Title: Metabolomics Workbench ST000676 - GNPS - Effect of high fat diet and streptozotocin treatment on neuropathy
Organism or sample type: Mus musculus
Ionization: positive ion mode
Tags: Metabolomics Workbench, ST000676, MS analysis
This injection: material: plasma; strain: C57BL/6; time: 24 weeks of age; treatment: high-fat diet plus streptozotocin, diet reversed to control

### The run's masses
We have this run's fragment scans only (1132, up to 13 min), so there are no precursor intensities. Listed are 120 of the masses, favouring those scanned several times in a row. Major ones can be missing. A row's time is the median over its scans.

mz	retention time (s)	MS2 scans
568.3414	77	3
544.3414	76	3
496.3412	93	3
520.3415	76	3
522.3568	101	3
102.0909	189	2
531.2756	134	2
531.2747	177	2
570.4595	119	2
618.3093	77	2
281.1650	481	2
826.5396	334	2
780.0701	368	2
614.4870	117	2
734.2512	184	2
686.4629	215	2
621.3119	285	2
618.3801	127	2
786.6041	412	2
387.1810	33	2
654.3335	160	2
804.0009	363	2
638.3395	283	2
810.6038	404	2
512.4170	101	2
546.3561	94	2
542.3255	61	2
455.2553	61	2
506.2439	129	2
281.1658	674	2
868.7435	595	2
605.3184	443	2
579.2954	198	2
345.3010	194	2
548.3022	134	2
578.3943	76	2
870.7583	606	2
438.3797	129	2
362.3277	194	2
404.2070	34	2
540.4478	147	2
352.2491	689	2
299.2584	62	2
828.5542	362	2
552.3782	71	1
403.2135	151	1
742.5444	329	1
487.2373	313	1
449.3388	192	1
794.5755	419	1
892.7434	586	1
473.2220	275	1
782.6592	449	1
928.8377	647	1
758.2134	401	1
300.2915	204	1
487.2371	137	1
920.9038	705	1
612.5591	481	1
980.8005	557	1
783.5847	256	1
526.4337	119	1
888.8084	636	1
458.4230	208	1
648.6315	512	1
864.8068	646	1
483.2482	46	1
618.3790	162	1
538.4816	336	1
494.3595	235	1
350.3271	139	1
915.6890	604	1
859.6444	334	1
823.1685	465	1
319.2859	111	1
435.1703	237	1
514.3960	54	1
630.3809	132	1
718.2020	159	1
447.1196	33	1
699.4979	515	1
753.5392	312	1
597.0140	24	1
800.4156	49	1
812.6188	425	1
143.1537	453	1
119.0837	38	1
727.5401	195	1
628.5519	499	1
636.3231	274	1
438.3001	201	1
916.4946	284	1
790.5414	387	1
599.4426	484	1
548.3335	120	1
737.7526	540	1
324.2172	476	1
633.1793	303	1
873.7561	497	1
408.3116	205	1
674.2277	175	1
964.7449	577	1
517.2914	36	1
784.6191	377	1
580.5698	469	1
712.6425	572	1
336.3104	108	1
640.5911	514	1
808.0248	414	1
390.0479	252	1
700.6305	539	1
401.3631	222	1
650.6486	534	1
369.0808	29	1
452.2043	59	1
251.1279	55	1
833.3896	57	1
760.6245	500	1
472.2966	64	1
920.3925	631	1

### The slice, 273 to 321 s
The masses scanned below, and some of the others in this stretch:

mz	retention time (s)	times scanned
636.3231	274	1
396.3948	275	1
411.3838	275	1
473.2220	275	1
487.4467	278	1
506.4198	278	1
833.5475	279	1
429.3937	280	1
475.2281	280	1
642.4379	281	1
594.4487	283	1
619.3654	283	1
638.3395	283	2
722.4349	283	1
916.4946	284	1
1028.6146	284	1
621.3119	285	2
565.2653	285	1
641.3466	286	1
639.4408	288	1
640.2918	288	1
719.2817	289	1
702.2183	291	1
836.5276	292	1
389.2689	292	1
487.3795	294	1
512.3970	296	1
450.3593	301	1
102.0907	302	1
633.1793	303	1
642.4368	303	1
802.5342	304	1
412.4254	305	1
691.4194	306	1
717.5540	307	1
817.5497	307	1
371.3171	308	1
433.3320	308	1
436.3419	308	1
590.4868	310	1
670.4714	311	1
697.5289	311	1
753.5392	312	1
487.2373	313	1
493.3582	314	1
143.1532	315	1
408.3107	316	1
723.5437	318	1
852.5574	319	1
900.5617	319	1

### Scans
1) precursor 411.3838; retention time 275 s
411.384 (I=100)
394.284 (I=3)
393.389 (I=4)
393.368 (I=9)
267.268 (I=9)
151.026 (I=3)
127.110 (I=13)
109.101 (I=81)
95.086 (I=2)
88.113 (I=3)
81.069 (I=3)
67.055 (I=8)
The ion is C26H51O3+. Confidence 1.00.
Annotated peaks:
m/z 67.055 C5H7+
m/z 109.101 C8H13+
m/z 267.268 C18H35O+
m/z 393.368 C26H49O2+ (H2O lost)
m/z 411.384 precursor

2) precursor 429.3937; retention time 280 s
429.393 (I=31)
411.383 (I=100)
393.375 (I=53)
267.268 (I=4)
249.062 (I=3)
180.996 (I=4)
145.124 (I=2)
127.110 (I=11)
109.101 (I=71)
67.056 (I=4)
C26H53O4+; most likely C26H52O4 as [M+H]+. No structure assigned. Confidence 1.00. Class: Fatty Acyls.
Annotated peaks:
m/z 109.101 C8H13+
m/z 267.268 C18H35O+
m/z 411.383 C26H51O3+ (H2O lost)
m/z 429.393 precursor

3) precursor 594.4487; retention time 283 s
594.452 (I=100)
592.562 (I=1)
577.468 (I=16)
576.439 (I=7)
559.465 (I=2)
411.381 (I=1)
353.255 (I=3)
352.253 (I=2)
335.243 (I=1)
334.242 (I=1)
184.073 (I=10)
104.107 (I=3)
Lipid: LPC 23:0 (C31H64NO7P, [M+H]+).
Annotated peaks:
m/z 104.107 C5H14NO+
m/z 184.073 C5H15NO4P+
m/z 576.439 C31H63NO6P+ (H2O lost)
m/z 594.452 precursor

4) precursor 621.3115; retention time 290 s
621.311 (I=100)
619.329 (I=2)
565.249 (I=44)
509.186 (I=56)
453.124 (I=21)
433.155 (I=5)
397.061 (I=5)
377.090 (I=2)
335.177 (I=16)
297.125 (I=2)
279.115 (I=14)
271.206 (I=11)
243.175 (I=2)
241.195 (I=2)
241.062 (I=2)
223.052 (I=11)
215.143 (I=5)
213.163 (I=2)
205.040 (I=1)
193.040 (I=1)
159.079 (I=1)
C33H51O7P2+; most likely C33H50O7P2 as [M+H]+. No structure assigned. Confidence 0.95. Class: Benzene and substituted derivatives.
Annotated peaks:
m/z 215.143 C15H19O+
m/z 223.052 C11H12O3P+
m/z 271.206 C19H27O+
m/z 397.061 C17H19O7P2+
m/z 433.155 C19H31O7P2+
m/z 453.124 C21H27O7P2+
m/z 509.186 C25H35O7P2+
m/z 565.249 C29H43O7P2+ (C4H8 lost)
m/z 621.311 precursor

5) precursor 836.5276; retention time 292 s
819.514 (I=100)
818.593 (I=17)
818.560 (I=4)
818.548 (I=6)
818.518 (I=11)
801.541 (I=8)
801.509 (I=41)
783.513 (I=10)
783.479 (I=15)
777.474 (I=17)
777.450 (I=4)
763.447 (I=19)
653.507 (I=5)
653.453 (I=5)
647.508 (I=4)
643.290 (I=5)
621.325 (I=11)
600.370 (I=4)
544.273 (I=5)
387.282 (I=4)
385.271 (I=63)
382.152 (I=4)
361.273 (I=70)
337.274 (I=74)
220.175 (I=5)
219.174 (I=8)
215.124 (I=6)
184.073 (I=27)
Tentatively the lipid PE 44:12 (C49H74NO8P, [M+H]+). Confidence 0.53.
Annotated peaks:
m/z 184.073 C5H15NO4P+
m/z 219.174 C15H23O+
m/z 337.274 C21H37O3+
m/z 361.273 C23H37O3+
m/z 600.370 C38H50NO5+
m/z 777.450 C46H66O8P+ (C3H9N lost)

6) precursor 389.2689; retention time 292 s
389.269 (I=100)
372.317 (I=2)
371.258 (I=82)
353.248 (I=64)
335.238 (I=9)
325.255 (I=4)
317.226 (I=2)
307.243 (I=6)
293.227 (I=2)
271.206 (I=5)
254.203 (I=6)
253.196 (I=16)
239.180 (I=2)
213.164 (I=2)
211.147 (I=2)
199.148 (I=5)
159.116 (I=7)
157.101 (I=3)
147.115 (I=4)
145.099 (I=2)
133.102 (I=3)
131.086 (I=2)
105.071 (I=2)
The ion is C24H37O4+. Confidence 1.00.
Annotated peaks:
m/z 147.115 C11H15+
m/z 159.116 C12H15+
m/z 199.148 C15H19+
m/z 253.196 C19H25+
m/z 271.206 C19H27O+
m/z 307.243 C23H31+
m/z 335.238 C24H31O+ (3 H2O lost)
m/z 353.248 C24H33O2+ (2 H2O lost)
m/z 371.258 C24H35O3+ (H2O lost)
m/z 389.269 precursor

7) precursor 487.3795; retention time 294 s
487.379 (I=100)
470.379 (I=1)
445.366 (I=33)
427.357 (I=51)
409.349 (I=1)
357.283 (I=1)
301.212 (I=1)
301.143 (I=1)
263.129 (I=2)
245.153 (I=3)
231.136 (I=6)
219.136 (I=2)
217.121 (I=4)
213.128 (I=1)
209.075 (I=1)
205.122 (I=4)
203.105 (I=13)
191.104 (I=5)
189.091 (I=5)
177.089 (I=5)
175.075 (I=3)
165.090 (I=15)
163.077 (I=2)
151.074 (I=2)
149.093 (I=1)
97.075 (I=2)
The ion is C31H51O4+. Confidence 1.00.
Annotated peaks:
m/z 151.074 C9H11O2+
m/z 165.090 C10H13O2+
m/z 175.075 C11H11O2+
m/z 189.091 C12H13O2+
m/z 203.105 C13H15O2+
m/z 205.122 C13H17O2+
m/z 217.121 C14H17O2+
m/z 219.136 C14H19O2+
m/z 231.136 C15H19O2+
m/z 245.153 C16H21O2+
m/z 427.357 C29H47O2+ (C2H4O2 lost)
m/z 445.366 C29H49O3+ (C2H2O lost)
m/z 487.379 precursor

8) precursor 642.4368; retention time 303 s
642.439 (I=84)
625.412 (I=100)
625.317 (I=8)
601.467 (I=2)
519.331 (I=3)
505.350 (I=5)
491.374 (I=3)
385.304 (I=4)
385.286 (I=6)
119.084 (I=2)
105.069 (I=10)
Tentative composition C38H60NO7+. Confidence 0.51.
Annotated peaks:
m/z 105.069 C8H9+
m/z 505.350 C30H49O6+
m/z 625.412 C38H57O7+ (NH3 lost)
m/z 642.439 precursor
Possible structures for C38H56O7 [M+NH4]+ (probability):
CCCCCCCCCCCCCCCC(=O)OCC(O)C1OC(c2ccc(C)cc2)OC2COC(c3ccc(C)cc3)OC21 (in silico), p=10%
something else, p=90%

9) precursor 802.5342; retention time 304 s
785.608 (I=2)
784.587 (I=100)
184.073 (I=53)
Tentative composition C46H77NO8P+. A better scan would help confirm this.

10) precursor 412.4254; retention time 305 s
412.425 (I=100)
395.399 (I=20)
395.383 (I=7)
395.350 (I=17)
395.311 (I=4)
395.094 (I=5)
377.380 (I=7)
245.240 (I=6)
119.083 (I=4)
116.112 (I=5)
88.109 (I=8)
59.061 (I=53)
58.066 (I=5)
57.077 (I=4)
Fragments with one fitting formula: 59.061 C2H7N2+, 58.066 C3H8N+. No formula scored well. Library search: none.

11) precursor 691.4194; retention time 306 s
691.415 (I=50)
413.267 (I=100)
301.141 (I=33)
The ion is C40H60NaO8+. A better scan would help confirm this. Confidence 0.92.

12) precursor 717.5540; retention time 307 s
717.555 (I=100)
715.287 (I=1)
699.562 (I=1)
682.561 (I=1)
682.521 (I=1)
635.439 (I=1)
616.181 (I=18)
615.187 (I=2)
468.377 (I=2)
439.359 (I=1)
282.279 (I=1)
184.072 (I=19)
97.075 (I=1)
Tentative composition C39H78N2O7P+. This ion alone may not settle the call.

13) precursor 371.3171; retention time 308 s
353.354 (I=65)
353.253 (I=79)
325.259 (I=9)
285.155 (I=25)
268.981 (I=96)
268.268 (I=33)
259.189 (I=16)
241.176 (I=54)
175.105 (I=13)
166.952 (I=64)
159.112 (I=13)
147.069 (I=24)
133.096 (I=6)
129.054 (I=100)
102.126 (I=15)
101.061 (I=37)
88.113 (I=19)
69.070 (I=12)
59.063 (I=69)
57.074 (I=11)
Fragments with one fitting formula: 88.113 C5H14N+, 69.070 C5H9+. No formula scored well. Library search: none.

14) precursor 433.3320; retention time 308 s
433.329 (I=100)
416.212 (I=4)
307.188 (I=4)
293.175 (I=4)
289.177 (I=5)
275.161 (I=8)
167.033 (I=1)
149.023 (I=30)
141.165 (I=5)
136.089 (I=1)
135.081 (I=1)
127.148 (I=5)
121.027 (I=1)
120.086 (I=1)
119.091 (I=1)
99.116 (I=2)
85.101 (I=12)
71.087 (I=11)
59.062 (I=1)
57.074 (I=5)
C27H45O4+; most likely C27H44O4 as [M+H]+. No structure assigned. Confidence 1.00. Class: Benzene and substituted derivatives.
Annotated peaks:
m/z 71.087 C5H11+
m/z 85.101 C6H13+
m/z 99.116 C7H15+
m/z 127.148 C9H19+
m/z 141.165 C10H21+
m/z 149.023 C8H5O3+
m/z 289.177 C18H25O3+
m/z 293.175 C17H25O4+
m/z 307.188 C18H27O4+
m/z 433.329 precursor

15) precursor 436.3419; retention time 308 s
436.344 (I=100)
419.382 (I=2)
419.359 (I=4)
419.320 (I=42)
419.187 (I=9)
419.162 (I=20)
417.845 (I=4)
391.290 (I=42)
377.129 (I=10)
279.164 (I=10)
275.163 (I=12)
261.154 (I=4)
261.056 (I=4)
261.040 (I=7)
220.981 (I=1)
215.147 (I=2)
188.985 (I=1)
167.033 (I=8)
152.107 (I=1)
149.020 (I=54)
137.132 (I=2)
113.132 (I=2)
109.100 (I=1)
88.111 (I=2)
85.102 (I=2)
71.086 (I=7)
The ion is C26H46NO4+. A better scan would help confirm this.

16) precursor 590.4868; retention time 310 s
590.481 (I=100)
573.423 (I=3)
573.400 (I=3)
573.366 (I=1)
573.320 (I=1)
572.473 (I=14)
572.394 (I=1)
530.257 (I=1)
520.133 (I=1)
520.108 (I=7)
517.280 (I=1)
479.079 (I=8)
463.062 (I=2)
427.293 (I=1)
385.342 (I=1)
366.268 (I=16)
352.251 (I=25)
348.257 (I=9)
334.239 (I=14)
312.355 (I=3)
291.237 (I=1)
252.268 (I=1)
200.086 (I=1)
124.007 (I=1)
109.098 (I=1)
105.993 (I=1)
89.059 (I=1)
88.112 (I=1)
C33H68NO5S+; most likely C33H67NO5S as [M+H]+. No structure assigned. Confidence 0.95.
Annotated peaks:
m/z 124.007 C2H6NO3S+
m/z 334.239 C17H36NO3S+
m/z 348.257 C18H38NO3S+
m/z 352.251 C17H38NO4S+
m/z 366.268 C18H40NO4S+
m/z 572.473 C33H66NO4S+ (H2O lost)
m/z 590.481 precursor
Possible structures for C33H67NO5S [M+H]+ (probability):
2-(hexadecanoylamino)-3-hydroxyheptadecane-1-sulfonic acid, CCCCCCCCCCCCCCCC(=O)NC(CS(=O)(=O)O)C(O)CCCCCCCCCCCCCC, p=46%
CC(C)CCCCCCCCCCCCC(=O)NC(CS(=O)(=O)O)C(O)CCCCCCCCCCCC(C)C (in silico), p=4%
something else, p=50%

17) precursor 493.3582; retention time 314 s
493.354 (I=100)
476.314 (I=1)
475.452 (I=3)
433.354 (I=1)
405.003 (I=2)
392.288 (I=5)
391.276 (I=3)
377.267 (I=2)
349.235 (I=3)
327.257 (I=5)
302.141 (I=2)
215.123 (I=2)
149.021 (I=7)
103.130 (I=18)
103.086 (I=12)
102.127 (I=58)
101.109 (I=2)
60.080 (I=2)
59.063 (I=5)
Fragments with one fitting formula: 103.086 C4H11N2O+, 102.127 C6H16N+. No formula scored well. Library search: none.

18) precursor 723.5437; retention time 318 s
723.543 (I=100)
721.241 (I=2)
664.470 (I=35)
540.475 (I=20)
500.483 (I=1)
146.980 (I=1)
C39H77N2NaO6P+; most likely C39H77N2O6P as [M+Na]+. No structure assigned. Confidence 0.97.
Annotated peaks:
m/z 664.470 C36H68NNaO6P+ (C3H9N lost)
m/z 723.543 precursor

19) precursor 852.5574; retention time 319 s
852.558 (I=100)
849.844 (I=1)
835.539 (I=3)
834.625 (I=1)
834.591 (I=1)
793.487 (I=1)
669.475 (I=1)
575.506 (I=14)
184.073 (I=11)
The ion is C43H83NO13P+. Confidence 0.97.
Annotated peaks:
m/z 184.073 C5H15NO4P+
m/z 793.487 C40H74O13P+ (C3H9N lost)
m/z 852.558 precursor

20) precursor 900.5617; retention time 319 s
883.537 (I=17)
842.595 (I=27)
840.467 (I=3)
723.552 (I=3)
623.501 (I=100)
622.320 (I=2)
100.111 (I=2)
PI 38:6, C47H79O13P, [M+NH4]+; phosphatidylinositol by its class-specific fragments. Only the total of carbons and double bonds is known.
Annotated peaks:
m/z 883.537 C47H80O13P+ (NH3 lost)

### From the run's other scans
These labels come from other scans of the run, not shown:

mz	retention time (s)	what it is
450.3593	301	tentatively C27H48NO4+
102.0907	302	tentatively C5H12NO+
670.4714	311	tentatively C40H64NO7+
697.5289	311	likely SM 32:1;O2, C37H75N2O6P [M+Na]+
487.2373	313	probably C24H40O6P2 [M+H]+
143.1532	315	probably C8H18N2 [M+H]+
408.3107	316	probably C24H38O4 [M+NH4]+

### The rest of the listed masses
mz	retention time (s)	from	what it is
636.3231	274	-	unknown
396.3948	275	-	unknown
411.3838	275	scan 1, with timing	probably [M+H-H2O]+ of the molecule that gives 429.3937 (C26H52O4)
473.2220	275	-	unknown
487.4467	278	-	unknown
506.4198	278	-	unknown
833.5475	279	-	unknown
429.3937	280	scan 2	probably C26H52O4 [M+H]+
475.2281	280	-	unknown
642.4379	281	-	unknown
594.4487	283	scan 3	LPC 23:0, C31H64NO7P [M+H]+
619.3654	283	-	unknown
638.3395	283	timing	probably [M+NH4]+ of the molecule that gives 621.3119 (C33H50O7P2)
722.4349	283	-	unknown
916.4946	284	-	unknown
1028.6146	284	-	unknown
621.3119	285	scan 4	probably C33H50O7P2 [M+H]+
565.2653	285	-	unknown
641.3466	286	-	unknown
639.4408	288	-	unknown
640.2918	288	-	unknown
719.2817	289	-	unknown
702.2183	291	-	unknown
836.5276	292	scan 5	tentatively PE 44:12, C49H74NO8P [M+H]+
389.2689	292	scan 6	C24H37O4+
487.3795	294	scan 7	C31H51O4+
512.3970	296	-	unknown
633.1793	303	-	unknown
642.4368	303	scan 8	tentatively C38H60NO7+
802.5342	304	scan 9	tentatively C46H77NO8P+
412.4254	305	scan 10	unknown
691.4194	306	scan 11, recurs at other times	probably C40H60NaO8+ (perhaps background, or a peak's tail)
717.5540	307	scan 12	tentatively C39H78N2O7P+
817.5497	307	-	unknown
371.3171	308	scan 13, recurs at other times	unknown (perhaps background, or a peak's tail)
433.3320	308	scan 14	probably C27H44O4 [M+H]+
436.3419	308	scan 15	probably C26H46NO4+
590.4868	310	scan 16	probably C33H67NO5S [M+H]+
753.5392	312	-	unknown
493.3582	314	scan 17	unknown
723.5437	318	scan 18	probably C39H77N2O6P [M+Na]+
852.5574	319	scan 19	C43H83NO13P+
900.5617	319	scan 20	PI 38:6, C47H79O13P [M+NH4]+

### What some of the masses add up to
- At 280 s, 2 masses probably come from one molecule, C26H52O4: 429.3937 [M+H]+ and 411.3838 [M+H-H2O]+.
- At 285 s, 2 masses probably come from one molecule, C33H50O7P2: 621.3119 [M+H]+ and 638.3395 [M+NH4]+.